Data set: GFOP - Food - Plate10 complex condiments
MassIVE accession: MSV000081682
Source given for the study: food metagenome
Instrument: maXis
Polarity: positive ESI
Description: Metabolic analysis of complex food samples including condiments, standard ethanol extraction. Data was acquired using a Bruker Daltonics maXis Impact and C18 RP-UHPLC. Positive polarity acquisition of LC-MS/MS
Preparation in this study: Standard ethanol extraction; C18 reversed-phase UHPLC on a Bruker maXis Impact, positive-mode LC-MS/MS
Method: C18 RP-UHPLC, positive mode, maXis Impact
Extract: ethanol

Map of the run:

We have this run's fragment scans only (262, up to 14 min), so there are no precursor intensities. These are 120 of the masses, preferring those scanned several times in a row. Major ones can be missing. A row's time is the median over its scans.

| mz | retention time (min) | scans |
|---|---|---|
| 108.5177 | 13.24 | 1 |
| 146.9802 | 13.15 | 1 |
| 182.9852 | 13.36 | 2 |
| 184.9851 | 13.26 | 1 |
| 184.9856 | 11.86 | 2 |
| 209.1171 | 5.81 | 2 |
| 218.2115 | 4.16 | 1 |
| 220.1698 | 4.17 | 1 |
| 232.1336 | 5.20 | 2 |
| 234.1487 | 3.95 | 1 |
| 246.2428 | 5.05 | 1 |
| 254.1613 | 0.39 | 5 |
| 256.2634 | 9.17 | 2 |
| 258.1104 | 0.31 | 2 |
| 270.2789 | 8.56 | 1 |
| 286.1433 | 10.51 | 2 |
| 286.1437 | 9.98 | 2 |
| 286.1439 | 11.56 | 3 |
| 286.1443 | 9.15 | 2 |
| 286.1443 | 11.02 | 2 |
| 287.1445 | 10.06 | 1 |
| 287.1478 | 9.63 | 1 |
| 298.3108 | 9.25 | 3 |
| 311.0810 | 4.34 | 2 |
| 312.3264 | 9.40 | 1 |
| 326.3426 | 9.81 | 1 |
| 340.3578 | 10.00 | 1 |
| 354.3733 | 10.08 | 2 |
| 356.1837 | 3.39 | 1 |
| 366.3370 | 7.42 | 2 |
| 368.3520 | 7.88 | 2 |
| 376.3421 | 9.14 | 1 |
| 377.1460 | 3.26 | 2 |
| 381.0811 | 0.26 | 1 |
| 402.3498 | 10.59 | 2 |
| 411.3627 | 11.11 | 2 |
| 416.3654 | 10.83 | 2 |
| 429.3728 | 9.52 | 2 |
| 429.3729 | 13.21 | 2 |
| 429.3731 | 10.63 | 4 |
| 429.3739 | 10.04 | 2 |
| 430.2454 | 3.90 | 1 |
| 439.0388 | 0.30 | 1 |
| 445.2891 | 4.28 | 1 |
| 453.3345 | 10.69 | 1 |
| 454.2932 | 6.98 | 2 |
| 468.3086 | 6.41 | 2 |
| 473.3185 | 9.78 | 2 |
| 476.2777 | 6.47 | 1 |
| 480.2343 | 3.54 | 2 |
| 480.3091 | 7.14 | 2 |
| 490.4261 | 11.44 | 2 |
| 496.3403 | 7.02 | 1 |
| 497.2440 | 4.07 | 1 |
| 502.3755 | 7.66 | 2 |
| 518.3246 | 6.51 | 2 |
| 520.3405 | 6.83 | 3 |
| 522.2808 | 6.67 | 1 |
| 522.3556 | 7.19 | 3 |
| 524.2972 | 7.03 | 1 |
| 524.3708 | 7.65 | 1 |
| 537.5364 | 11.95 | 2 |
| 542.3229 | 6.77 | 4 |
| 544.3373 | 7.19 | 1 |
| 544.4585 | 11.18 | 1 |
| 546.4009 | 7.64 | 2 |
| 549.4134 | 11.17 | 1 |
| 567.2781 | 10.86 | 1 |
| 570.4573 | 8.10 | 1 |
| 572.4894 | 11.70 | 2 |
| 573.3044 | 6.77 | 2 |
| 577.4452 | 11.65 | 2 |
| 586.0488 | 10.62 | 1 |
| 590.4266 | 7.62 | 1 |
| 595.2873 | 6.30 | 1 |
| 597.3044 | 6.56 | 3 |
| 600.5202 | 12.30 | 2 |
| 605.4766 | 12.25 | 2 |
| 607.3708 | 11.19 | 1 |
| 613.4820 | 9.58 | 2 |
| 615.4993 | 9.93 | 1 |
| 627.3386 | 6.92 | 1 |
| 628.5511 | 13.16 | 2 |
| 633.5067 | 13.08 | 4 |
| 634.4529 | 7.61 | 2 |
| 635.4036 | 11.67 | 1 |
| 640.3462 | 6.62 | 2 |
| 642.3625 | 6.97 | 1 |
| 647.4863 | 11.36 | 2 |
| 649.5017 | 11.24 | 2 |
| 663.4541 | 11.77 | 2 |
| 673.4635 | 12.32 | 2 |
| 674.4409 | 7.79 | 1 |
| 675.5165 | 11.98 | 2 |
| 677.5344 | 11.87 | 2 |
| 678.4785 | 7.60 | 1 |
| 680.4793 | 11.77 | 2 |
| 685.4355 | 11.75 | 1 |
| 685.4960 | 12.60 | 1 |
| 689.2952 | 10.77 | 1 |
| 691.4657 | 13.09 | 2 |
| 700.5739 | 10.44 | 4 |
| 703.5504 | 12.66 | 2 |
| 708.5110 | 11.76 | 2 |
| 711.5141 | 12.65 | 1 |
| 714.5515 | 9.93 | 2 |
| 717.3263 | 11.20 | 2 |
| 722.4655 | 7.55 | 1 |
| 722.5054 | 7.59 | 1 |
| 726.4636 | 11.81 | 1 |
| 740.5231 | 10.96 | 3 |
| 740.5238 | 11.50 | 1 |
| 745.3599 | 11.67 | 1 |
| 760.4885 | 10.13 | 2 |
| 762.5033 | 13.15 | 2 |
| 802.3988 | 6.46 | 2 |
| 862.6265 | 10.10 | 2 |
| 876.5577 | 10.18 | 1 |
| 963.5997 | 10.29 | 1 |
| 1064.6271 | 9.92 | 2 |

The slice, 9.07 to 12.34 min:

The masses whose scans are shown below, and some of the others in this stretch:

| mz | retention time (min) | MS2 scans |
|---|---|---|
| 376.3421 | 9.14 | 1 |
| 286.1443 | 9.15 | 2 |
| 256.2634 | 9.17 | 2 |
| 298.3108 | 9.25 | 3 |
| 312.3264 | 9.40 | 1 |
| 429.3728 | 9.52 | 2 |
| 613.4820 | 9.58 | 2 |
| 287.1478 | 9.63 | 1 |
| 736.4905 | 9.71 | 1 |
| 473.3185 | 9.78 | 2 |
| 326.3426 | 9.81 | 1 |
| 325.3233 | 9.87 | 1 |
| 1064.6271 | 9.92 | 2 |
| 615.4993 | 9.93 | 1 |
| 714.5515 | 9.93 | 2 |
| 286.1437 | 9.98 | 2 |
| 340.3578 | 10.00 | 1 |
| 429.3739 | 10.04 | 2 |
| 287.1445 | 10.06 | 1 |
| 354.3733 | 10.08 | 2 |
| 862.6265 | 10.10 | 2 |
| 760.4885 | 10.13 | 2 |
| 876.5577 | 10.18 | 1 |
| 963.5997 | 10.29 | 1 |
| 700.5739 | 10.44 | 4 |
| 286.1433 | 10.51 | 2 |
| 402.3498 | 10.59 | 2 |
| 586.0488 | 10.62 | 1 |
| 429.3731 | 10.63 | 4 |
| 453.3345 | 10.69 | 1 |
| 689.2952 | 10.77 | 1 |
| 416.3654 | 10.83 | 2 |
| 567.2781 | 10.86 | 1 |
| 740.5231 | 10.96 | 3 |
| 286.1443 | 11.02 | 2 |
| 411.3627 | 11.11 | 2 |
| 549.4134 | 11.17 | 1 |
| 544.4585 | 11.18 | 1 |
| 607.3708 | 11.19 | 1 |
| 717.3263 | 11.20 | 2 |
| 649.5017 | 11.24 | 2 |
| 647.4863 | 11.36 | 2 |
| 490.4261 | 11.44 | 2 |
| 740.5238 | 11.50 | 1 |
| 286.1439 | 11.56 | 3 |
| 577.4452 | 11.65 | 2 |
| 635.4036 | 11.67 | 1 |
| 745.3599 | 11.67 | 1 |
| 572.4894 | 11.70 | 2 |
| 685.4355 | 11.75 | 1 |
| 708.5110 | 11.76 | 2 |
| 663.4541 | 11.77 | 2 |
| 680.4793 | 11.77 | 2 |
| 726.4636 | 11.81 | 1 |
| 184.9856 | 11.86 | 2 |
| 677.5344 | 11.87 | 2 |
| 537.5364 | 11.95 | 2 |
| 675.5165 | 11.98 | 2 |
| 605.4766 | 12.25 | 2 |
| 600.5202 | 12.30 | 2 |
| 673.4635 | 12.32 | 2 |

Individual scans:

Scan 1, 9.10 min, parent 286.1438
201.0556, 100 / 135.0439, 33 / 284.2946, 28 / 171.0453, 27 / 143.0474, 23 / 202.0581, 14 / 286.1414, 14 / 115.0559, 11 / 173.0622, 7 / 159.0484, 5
Neutral formula C17H19NO3 ([M+H]+); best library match Piperine, SMILES O=C(C=CC=Cc1ccc2c(c1)OCO2)N1CCCCC1.
Assigned peaks: 135.0439 = C8H7O2+ | 201.0556 = C12H9O3+ (loss of C5H11N) | 286.1414 = C17H20NO3+ precursor

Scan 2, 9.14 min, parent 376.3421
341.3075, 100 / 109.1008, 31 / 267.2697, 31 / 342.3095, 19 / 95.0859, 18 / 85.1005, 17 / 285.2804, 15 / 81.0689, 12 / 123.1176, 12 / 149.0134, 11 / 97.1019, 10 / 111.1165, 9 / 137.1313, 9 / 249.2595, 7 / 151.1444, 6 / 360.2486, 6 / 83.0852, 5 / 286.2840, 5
Fragments with one fitting formula: 123.1176 C9H15+, 111.1165 C8H15+, 109.1008 C8H13+, 97.1019 C7H13+, 95.0859 C7H11+, 85.1005 C6H13+, 83.0852 C6H11+.

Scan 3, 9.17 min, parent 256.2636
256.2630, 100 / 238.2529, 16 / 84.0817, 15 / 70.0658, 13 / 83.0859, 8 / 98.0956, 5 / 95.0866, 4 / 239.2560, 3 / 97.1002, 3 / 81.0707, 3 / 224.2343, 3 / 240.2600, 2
Likely formula C16H33NO ([M+H]+, ion C16H34NO+). Confidence 0.98.
Assigned peaks: 70.0658 = C4H8N+ | 81.0707 = C6H9+ | 83.0859 = C6H11+ | 84.0817 = C5H10N+ | 97.1002 = C7H13+ | 98.0956 = C6H12N+ | 238.2529 = C16H32N+ (loss of H2O) | 256.2630 = C16H34NO+ precursor

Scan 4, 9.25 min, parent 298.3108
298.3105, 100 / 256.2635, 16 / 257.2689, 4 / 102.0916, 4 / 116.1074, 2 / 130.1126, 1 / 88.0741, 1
Likely formula C19H39NO ([M+H]+, ion C19H40NO+). Confidence 0.91.
Assigned peaks: 102.0916 = C5H12NO+ | 116.1074 = C6H14NO+ | 256.2635 = C16H34NO+ (loss of C3H6) | 298.3105 = C19H40NO+ precursor

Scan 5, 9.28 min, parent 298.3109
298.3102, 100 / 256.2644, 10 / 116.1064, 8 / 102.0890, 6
Likely formula C19H39NO ([M+H]+, ion C19H40NO+). Confidence 0.99.
Assigned peaks: 116.1064 = C6H14NO+ | 256.2644 = C16H34NO+ (loss of C3H6) | 298.3102 = C19H40NO+ precursor

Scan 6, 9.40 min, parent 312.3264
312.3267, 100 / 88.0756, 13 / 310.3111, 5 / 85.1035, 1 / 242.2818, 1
Likely formula C20H41NO ([M+H]+, ion C20H42NO+). Confidence 0.98.
Chance of each structure for C20H41NO [M+H]+: 0.15 N-hexadecylbutanamide, CCCCCCCCCCCCCCCCNC(=O)CCC | 0.06 N-hexadecyl-2-methylpropanamide, CCCCCCCCCCCCCCCCNC(=O)C(C)C | 0.04 4-hexadecylmorpholine, CCCCCCCCCCCCCCCCN1CCOCC1 | 0.75 none of these
Assigned peaks: 88.0756 = C4H10NO+ | 312.3267 = C20H42NO+ precursor

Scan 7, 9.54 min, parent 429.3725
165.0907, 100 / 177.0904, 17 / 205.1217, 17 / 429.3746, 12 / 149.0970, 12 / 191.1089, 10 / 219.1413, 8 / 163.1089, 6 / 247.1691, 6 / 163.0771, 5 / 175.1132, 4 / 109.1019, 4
The ion is C29H49O2+. Confidence 0.98.
Chance of each structure for C29H48O2 [M+H]+: 0.26 Cc1c(C)c2c(c(C)c1O)CCC(C)(C=CCC(C)CCCC(C)CCCC(C)C)O2 | 0.74 none of these
Assigned peaks: 109.1019 = C8H13+ | 149.0970 = C10H13O+ | 165.0907 = C10H13O2+ | 177.0904 = C11H13O2+ | 205.1217 = C13H17O2+ | 247.1691 = C16H23O2+ | 429.3746 = C29H49O2+ precursor

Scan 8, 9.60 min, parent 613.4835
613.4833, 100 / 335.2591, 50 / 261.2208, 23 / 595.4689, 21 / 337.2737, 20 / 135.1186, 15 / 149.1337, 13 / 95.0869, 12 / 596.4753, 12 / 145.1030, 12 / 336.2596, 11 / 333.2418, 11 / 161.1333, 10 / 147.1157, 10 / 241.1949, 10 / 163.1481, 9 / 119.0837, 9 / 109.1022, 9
Likely formula C39H64O5 ([M+H]+, ion C39H65O5+). Confidence 0.93.
Assigned peaks: 161.1333 = C12H17+ | 163.1481 = C12H19+ | 241.1949 = C18H25+ | 261.2208 = C18H29O+ | 333.2418 = C21H33O3+ | 335.2591 = C21H35O3+ | 337.2737 = C21H37O3+ | 595.4689 = C39H63O4+ (loss of H2O) | 613.4833 = C39H65O5+ precursor

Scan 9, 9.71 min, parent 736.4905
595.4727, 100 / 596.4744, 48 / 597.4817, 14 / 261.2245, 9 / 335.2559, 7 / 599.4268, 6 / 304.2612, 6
[M+H]+ of PE 36:6, C41H70NO8P (rule-based lipid annotation). Sum composition; the individual chains are not resolved.
Assigned peaks: 595.4727 = C39H63O4+

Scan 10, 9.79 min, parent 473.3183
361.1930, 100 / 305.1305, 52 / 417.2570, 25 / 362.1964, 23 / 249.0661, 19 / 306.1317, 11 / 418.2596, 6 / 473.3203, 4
Likely formula C29H45O3P ([M+H]+, ion C29H46O3P+). Confidence 0.94. Class: Benzene and substituted derivatives.
Chance of each structure for C29H45O3P [M+H]+: 0.25 CC(C)(C)c1ccc(OP(C)(=O)Oc2ccc(C(C)(C)C)cc2C(C)(C)C)c(C(C)(C)C)c1 | 0.14 bis(2,4-ditert-butylphenyl) methyl phosphite, COP(Oc1ccc(C(C)(C)C)cc1C(C)(C)C)Oc1ccc(C(C)(C)C)cc1C(C)(C)C | 0.11 Cc1cc(C(C)(C)C)c(OP(O)Oc2ccc(C(C)(C)C)cc2C(C)(C)C)c(C(C)(C)C)c1 | 0.50 none of these
Assigned peaks: 249.0661 = C13H14O3P+ | 305.1305 = C17H22O3P+ | 361.1930 = C21H30O3P+ | 417.2570 = C25H38O3P+ (loss of C4H8) | 473.3203 = C29H46O3P+ precursor

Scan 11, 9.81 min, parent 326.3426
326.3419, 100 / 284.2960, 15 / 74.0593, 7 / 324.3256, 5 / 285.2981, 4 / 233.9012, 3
Likely formula C21H43NO ([M+H]+, ion C21H44NO+). Confidence 0.94.
Assigned peaks: 74.0593 = C3H8NO+ | 284.2960 = C18H38NO+ (loss of C3H6) | 326.3419 = C21H44NO+ precursor

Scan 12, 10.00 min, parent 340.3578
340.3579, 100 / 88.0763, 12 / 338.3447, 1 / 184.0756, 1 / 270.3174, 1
Likely formula C22H45NO ([M+H]+, ion C22H46NO+). Confidence 0.98.
Chance of each structure for C22H45NO [M+H]+: 0.11 N-octadecylbutanamide, CCCCCCCCCCCCCCCCCCNC(=O)CCC | 0.06 4-octadecylmorpholine, CCCCCCCCCCCCCCCCCCN1CCOCC1 | 0.03 2-methyl-N-octadecylpropanamide, CCCCCCCCCCCCCCCCCCNC(=O)C(C)C | 0.80 none of these
Assigned peaks: 88.0763 = C4H10NO+ | 340.3579 = C22H46NO+ precursor

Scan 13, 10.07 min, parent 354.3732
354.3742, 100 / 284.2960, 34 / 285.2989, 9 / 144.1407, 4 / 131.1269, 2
Likely formula C23H47NO ([M+H]+, ion C23H48NO+). Confidence 0.79.
Chance of each structure for C23H47NO [M+H]+: 0.23 amylamine-C18:0, CCCCCCCCCCCCCCCCCC(=O)NCCCCC | 0.07 N-(3-methylbutyl)octadecanamide, CCCCCCCCCCCCCCCCCC(=O)NCCC(C)C | 0.04 N-pentan-3-yloctadecanamide, CCCCCCCCCCCCCCCCCC(=O)NC(CC)CC | 0.66 none of these
Assigned peaks: 284.2960 = C18H38NO+ (loss of C5H10) | 354.3742 = C23H48NO+ precursor

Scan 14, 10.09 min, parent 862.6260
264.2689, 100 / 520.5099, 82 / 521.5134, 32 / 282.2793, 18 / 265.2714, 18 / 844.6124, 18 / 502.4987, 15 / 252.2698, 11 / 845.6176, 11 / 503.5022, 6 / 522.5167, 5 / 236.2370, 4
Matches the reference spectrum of Hex2Cer 18:1;O2/16:0: C46H87NO13, ion [M+H]+. Double-bond positions are not determined.
Assigned peaks: 252.2698 = C17H34N+ | 264.2689 = C18H34N+ | 282.2793 = C18H36NO+ | 502.4987 = C34H64NO+ | 520.5099 = C34H66NO2+ | 844.6124 = C46H86NO12+ (loss of H2O) | 845.6176 = C46H87NO12+•

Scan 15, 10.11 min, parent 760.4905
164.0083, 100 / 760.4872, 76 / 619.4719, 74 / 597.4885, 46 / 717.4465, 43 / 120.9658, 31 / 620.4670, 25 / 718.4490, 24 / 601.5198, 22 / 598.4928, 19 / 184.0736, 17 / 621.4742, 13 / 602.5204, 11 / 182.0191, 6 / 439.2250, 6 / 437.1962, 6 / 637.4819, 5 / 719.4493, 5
The ion is C41H72NNaO8P+. Confidence 0.98.
Assigned peaks: 164.0083 = C2H8NNaO4P+ | 182.0191 = C2H10NNaO5P+ | 439.2250 = C23H36O6P+ | 597.4885 = C39H65O4+ | 601.5198 = C39H69O4+ | 717.4465 = C39H67NaO8P+ (loss of C2H5N) | 760.4872 = C41H72NNaO8P+ precursor

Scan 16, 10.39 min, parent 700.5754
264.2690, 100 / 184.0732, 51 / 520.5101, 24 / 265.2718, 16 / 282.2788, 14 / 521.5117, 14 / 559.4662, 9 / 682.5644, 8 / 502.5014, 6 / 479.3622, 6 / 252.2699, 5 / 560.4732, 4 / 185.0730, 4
Level 3: HexCer 18:1;O2/16:0 | C40H77NO8 | [M+H]+.
Assigned peaks: 264.2690 = C18H34N+ | 282.2788 = C18H36NO+ | 520.5101 = C34H66NO2+ | 682.5644 = C40H76NO7+ (loss of H2O)

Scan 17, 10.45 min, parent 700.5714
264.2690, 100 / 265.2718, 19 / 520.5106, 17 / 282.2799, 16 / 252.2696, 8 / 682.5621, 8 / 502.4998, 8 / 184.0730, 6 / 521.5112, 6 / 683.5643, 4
HexCer 18:1;O2/16:0, C40H77NO8, [M+H]+; hexosylceramide by its class-specific fragments. Double-bond positions are not determined.
Assigned peaks: 252.2696 = C17H34N+ | 264.2690 = C18H34N+ | 282.2799 = C18H36NO+ | 502.4998 = C34H64NO+ | 520.5106 = C34H66NO2+ | 682.5621 = C40H76NO7+ (loss of H2O)

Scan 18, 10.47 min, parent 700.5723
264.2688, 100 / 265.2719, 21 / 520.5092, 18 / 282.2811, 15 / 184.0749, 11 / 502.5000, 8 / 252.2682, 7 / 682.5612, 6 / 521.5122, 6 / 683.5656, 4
hexosylceramide; HexCer 18:1;O2/16:0; C40H77NO8; [M+H]+.
Assigned peaks: 252.2682 = C17H34N+ | 264.2688 = C18H34N+ | 502.5000 = C34H64NO+ | 520.5092 = C34H66NO2+ | 682.5612 = C40H76NO7+ (loss of H2O)

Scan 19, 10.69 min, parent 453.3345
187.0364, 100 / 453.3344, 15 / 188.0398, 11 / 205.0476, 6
Best ion formula, uncertain: C28H46NaO3+. Confidence 0.58.
Chance of each structure for C28H46O3 [M+Na]+: 0.11 Cc1c(O)cc2c(c1C=O)OC(C)(CCCC(C)CCCC(C)CCCC(C)C)CC2 | 0.10 Cc1cc(O)c(C=O)c2c1OC(C)(CCCC(C)CCCC(C)CCCC(C)C)CC2 | 0.06 CC(=O)c1c(O)ccc2c1OC(C)(CCCC(C)CCCC(C)CCCC(C)C)CC2 | 0.04 CC(=O)c1cc2c(cc1O)OC(C)(CCCC(C)CCCC(C)CCCC(C)C)CC2 | 0.69 none of these
Assigned peaks: 187.0364 = C9H8NaO3+ | 453.3344 = C28H46NaO3+ precursor

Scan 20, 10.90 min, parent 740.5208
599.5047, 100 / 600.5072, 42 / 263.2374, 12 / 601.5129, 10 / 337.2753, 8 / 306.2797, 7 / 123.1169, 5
phosphatidylethanolamine; PE 36:4; C41H74NO8P; [M+H]+.
Assigned peaks: 123.1169 = C9H15+ | 263.2374 = C18H31O+ | 306.2797 = C20H36NO+ | 337.2753 = C21H37O3+ | 599.5047 = C39H67O4+

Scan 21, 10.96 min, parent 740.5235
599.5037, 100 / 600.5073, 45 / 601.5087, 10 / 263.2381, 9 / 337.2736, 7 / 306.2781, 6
Level 3: PE 36:4 | C41H74NO8P | [M+H]+.
Assigned peaks: 263.2381 = C18H31O+ | 306.2781 = C20H36NO+ | 337.2736 = C21H37O3+ | 599.5037 = C39H67O4+

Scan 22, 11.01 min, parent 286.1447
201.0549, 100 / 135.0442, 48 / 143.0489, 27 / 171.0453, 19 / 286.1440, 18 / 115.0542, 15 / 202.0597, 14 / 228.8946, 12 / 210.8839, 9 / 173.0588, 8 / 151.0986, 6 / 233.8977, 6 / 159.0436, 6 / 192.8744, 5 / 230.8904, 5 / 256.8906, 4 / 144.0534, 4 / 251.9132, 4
The ion is C17H20NO3+. Confidence 1.00.
Assigned peaks: 115.0542 = C9H7+ | 135.0442 = C8H7O2+ | 143.0489 = C10H7O+ | 159.0436 = C10H7O2+ | 173.0588 = C11H9O2+ | 201.0549 = C12H9O3+ (loss of C5H11N) | 286.1440 = C17H20NO3+ precursor

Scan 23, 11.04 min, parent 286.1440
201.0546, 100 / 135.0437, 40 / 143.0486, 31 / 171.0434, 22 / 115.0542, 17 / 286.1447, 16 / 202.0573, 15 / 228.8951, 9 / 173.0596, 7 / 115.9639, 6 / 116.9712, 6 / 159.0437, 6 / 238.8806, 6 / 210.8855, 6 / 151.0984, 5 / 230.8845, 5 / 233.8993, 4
C17H19NO3, [M+H]+: Piperine or an isomer (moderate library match). O=C(C=CC=Cc1ccc2c(c1)OCO2)N1CCCCC1.
Assigned peaks: 115.0542 = C9H7+ | 135.0437 = C8H7O2+ | 143.0486 = C10H7O+ | 159.0437 = C10H7O2+ | 171.0434 = C11H7O2+ | 173.0596 = C11H9O2+ | 201.0546 = C12H9O3+ (loss of C5H11N) | 286.1447 = C17H20NO3+ precursor

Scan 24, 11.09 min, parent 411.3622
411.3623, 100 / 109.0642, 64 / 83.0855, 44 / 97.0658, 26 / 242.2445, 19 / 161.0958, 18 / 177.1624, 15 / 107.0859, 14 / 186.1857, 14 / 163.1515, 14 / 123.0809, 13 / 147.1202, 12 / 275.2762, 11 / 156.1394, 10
Best ion formula, uncertain: C29H47O+. Confidence 0.76.
Chance of each structure for C29H46O [M+H]+: 0.13 CCC(=CCC(C)C)C(C)C1CCC2C3CCC4=CC(=O)CCC4(C)C3CCC12C | 0.12 Stigmasta-4,22-dien-3-one, CCC(C=CC(C)C1CCC2C3CCC4=CC(=O)CCC4(C)C3CCC12C)C(C)C | 0.07 C=C(CCC(C)C1CCC2C3CCC4=CC(=O)CCC4(C)C3CCC12C)C(C)(C)C | 0.05 C=C(C)C(C)(C)CCC(C)C1CCC2C3CCC4=CC(=O)CCC4(C)C3CCC12C | 0.03 CC=C(CCC(C)C1CCC2C3CCC4=CC(=O)CCC4(C)C3CCC12C)C(C)C | 0.60 none of these
Assigned peaks: 83.0855 = C6H11+ | 107.0859 = C8H11+ | 109.0642 = C7H9O+ | 123.0809 = C8H11O+ | 161.0958 = C11H13O+ | 411.3623 = C29H47O+ precursor

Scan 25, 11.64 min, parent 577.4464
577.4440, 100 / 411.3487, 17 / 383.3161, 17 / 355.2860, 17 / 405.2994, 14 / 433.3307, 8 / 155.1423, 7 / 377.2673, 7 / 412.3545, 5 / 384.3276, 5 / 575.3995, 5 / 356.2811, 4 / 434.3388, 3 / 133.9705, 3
Likely formula C33H62O6 ([M+Na]+, ion C33H62NaO6+). Confidence 0.96. Class: Glycerolipids.
Assigned peaks: 155.1423 = C10H19O+ | 355.2860 = C21H39O4+ | 377.2673 = C21H38NaO4+ | 383.3161 = C23H43O4+ | 405.2994 = C23H42NaO4+ | 411.3487 = C25H47O4+ | 433.3307 = C25H46NaO4+ | 577.4440 = C33H62NaO6+ precursor

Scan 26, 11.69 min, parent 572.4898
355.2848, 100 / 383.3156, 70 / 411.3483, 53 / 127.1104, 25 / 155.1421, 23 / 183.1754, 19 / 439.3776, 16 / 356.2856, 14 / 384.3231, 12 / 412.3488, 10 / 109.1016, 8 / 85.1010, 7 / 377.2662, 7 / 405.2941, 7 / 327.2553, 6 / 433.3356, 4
Comes out with scan 25, and the two masses fit one molecule, C33H62O6, as [M+Na]+ there and [M+NH4]+ here. Level 3: TG 30:0 | C33H62O6 | [M+NH4]+.
Assigned peaks: 85.1010 = C6H13+ | 109.1016 = C8H13+ | 155.1421 = C10H19O+ | 355.2848 = C21H39O4+ | 383.3156 = C23H43O4+ | 411.3483 = C25H47O4+ | 439.3776 = C27H51O4+

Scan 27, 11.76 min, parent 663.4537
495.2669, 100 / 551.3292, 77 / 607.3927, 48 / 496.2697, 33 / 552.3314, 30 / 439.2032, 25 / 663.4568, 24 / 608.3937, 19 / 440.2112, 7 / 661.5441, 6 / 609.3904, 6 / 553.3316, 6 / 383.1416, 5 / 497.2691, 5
Level 2: Tris(2,4-di-tert-butylphenyl)phosphate | C42H63O4P | [M+H]+ | CC(C)(C)c1ccc(OP(=O)(Oc2ccc(C(C)(C)C)cc2C(C)(C)C)Oc2ccc(C(C)(C)C)cc2C(C)(C)C)c(C(C)(C)C)c1.
Assigned peaks: 383.1416 = C22H24O4P+ | 439.2032 = C26H32O4P+ | 495.2669 = C30H40O4P+ | 551.3292 = C34H48O4P+ | 607.3927 = C38H56O4P+ (loss of C4H8) | 663.4568 = C42H64O4P+ precursor

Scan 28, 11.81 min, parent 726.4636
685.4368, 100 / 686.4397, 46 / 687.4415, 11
No annotation.

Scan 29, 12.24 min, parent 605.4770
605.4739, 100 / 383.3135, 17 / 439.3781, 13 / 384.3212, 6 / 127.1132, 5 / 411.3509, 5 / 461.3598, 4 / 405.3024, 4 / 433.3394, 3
Likely formula C35H66O6 ([M+Na]+, ion C35H66NaO6+). Confidence 0.97.
Assigned peaks: 439.3781 = C27H51O4+ | 461.3598 = C27H50NaO4+ | 605.4739 = C35H66NaO6+ precursor

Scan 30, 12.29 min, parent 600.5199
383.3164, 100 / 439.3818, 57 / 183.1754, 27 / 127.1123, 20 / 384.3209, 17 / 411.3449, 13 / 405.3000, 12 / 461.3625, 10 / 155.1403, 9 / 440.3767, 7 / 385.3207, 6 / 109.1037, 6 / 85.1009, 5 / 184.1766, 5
Elutes with scan 29, and together they fit one molecule, C35H66O6, as [M+Na]+ there and [M+NH4]+ here. triacylglycerol; TG 32:0; C35H66O6; [M+NH4]+. Only the total of carbons and double bonds is known.
Assigned peaks: 85.1009 = C6H13+ | 127.1123 = C8H15O+ | 383.3164 = C23H43O4+ | 411.3449 = C25H47O4+

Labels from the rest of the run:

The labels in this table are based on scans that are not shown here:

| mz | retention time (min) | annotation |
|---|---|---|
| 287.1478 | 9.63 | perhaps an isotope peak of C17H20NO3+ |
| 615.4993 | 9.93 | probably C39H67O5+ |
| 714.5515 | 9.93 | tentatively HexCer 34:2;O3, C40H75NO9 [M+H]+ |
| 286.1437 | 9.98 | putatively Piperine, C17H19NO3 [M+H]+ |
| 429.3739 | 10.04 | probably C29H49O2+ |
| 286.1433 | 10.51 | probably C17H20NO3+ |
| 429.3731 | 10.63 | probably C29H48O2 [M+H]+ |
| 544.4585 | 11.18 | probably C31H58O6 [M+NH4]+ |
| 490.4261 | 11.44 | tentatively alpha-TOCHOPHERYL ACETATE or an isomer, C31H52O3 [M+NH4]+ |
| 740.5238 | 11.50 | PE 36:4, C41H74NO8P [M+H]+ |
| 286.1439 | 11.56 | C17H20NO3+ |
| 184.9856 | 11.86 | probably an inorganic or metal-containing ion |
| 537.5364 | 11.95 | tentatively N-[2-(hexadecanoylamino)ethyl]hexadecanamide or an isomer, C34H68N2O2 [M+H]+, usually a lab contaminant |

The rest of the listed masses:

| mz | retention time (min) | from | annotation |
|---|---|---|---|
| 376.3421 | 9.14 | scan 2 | no label |
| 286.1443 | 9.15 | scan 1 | putatively Piperine, C17H19NO3 [M+H]+ |
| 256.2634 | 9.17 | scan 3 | probably C16H33NO [M+H]+ |
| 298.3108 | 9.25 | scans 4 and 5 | probably C19H39NO [M+H]+ |
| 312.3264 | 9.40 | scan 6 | probably C20H41NO [M+H]+ |
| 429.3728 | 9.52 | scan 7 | C29H49O2+ |
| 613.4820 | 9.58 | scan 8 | probably C39H64O5 [M+H]+ |
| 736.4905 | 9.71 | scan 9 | PE 36:6, C41H70NO8P [M+H]+ |
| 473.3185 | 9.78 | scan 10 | probably C29H45O3P [M+H]+ |
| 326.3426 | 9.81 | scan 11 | probably C21H43NO [M+H]+ |
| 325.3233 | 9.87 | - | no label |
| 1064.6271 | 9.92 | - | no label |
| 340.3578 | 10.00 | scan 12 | probably C22H45NO [M+H]+ |
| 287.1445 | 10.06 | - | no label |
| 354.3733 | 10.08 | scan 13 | probably C23H47NO [M+H]+ |
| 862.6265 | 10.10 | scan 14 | putatively Hex2Cer 18:1;O2/16:0, C46H87NO13 [M+H]+ |
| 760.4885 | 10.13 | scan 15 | C41H72NNaO8P+ |
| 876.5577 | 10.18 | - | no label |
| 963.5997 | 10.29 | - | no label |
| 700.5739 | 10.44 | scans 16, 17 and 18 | HexCer 18:1;O2/16:0, C40H77NO8 [M+H]+ |
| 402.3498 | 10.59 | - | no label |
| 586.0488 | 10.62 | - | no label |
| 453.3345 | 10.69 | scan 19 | tentatively C28H46NaO3+ |
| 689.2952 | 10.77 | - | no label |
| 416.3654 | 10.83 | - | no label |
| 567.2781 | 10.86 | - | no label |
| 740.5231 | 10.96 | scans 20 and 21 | PE 36:4, C41H74NO8P [M+H]+ |
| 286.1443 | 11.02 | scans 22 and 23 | tentatively Piperine or an isomer, C17H19NO3 [M+H]+ |
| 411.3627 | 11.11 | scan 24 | tentatively C29H47O+ |
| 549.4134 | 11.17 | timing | probably [M+Na]+ of the molecule that gives 544.4585 (C31H58O6) |
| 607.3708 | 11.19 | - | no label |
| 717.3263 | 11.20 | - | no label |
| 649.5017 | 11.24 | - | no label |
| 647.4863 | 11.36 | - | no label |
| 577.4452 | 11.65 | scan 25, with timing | probably [M+Na]+ of the molecule that gives 572.4894 (TG 30:0) |
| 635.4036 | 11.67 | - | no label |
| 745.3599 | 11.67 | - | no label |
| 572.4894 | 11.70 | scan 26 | TG 30:0, C33H62O6 [M+NH4]+ |
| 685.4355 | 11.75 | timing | probably [M+Na]+ of the molecule that gives 663.4541 (putatively Tris(2,4-di-tert-butylphenyl)phosphate), usually a lab contaminant |
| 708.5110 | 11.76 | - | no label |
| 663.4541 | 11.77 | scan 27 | putatively Tris(2,4-di-tert-butylphenyl)phosphate, C42H63O4P [M+H]+, usually a lab contaminant |
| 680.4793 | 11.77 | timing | probably [M+NH4]+ of the molecule that gives 663.4541 (putatively Tris(2,4-di-tert-butylphenyl)phosphate), usually a lab contaminant |
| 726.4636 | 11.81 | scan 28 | no label |
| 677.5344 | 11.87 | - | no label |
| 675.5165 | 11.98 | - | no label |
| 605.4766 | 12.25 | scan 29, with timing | probably [M+Na]+ of the molecule that gives 600.5202 (TG 32:0) |
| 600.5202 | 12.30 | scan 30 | TG 32:0, C35H66O6 [M+NH4]+ |
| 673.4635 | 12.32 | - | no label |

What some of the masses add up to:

- At 11.18 min, 2 masses probably come from one molecule, C31H58O6: 544.4585 [M+NH4]+ and 549.4134 [M+Na]+.
- At 11.70 min, 2 masses probably come from one molecule, TG 30:0 (C33H62O6): 572.4894 [M+NH4]+ and 577.4452 [M+Na]+.
- At 11.77 min, 3 masses probably come from one molecule, putatively Tris(2,4-di-tert-butylphenyl)phosphate (C42H63O4P), usually a lab contaminant: 663.4541 [M+H]+, 685.4355 [M+Na]+ and 680.4793 [M+NH4]+.
- At 12.30 min, 2 masses probably come from one molecule, TG 32:0 (C35H66O6): 600.5202 [M+NH4]+ and 605.4766 [M+Na]+.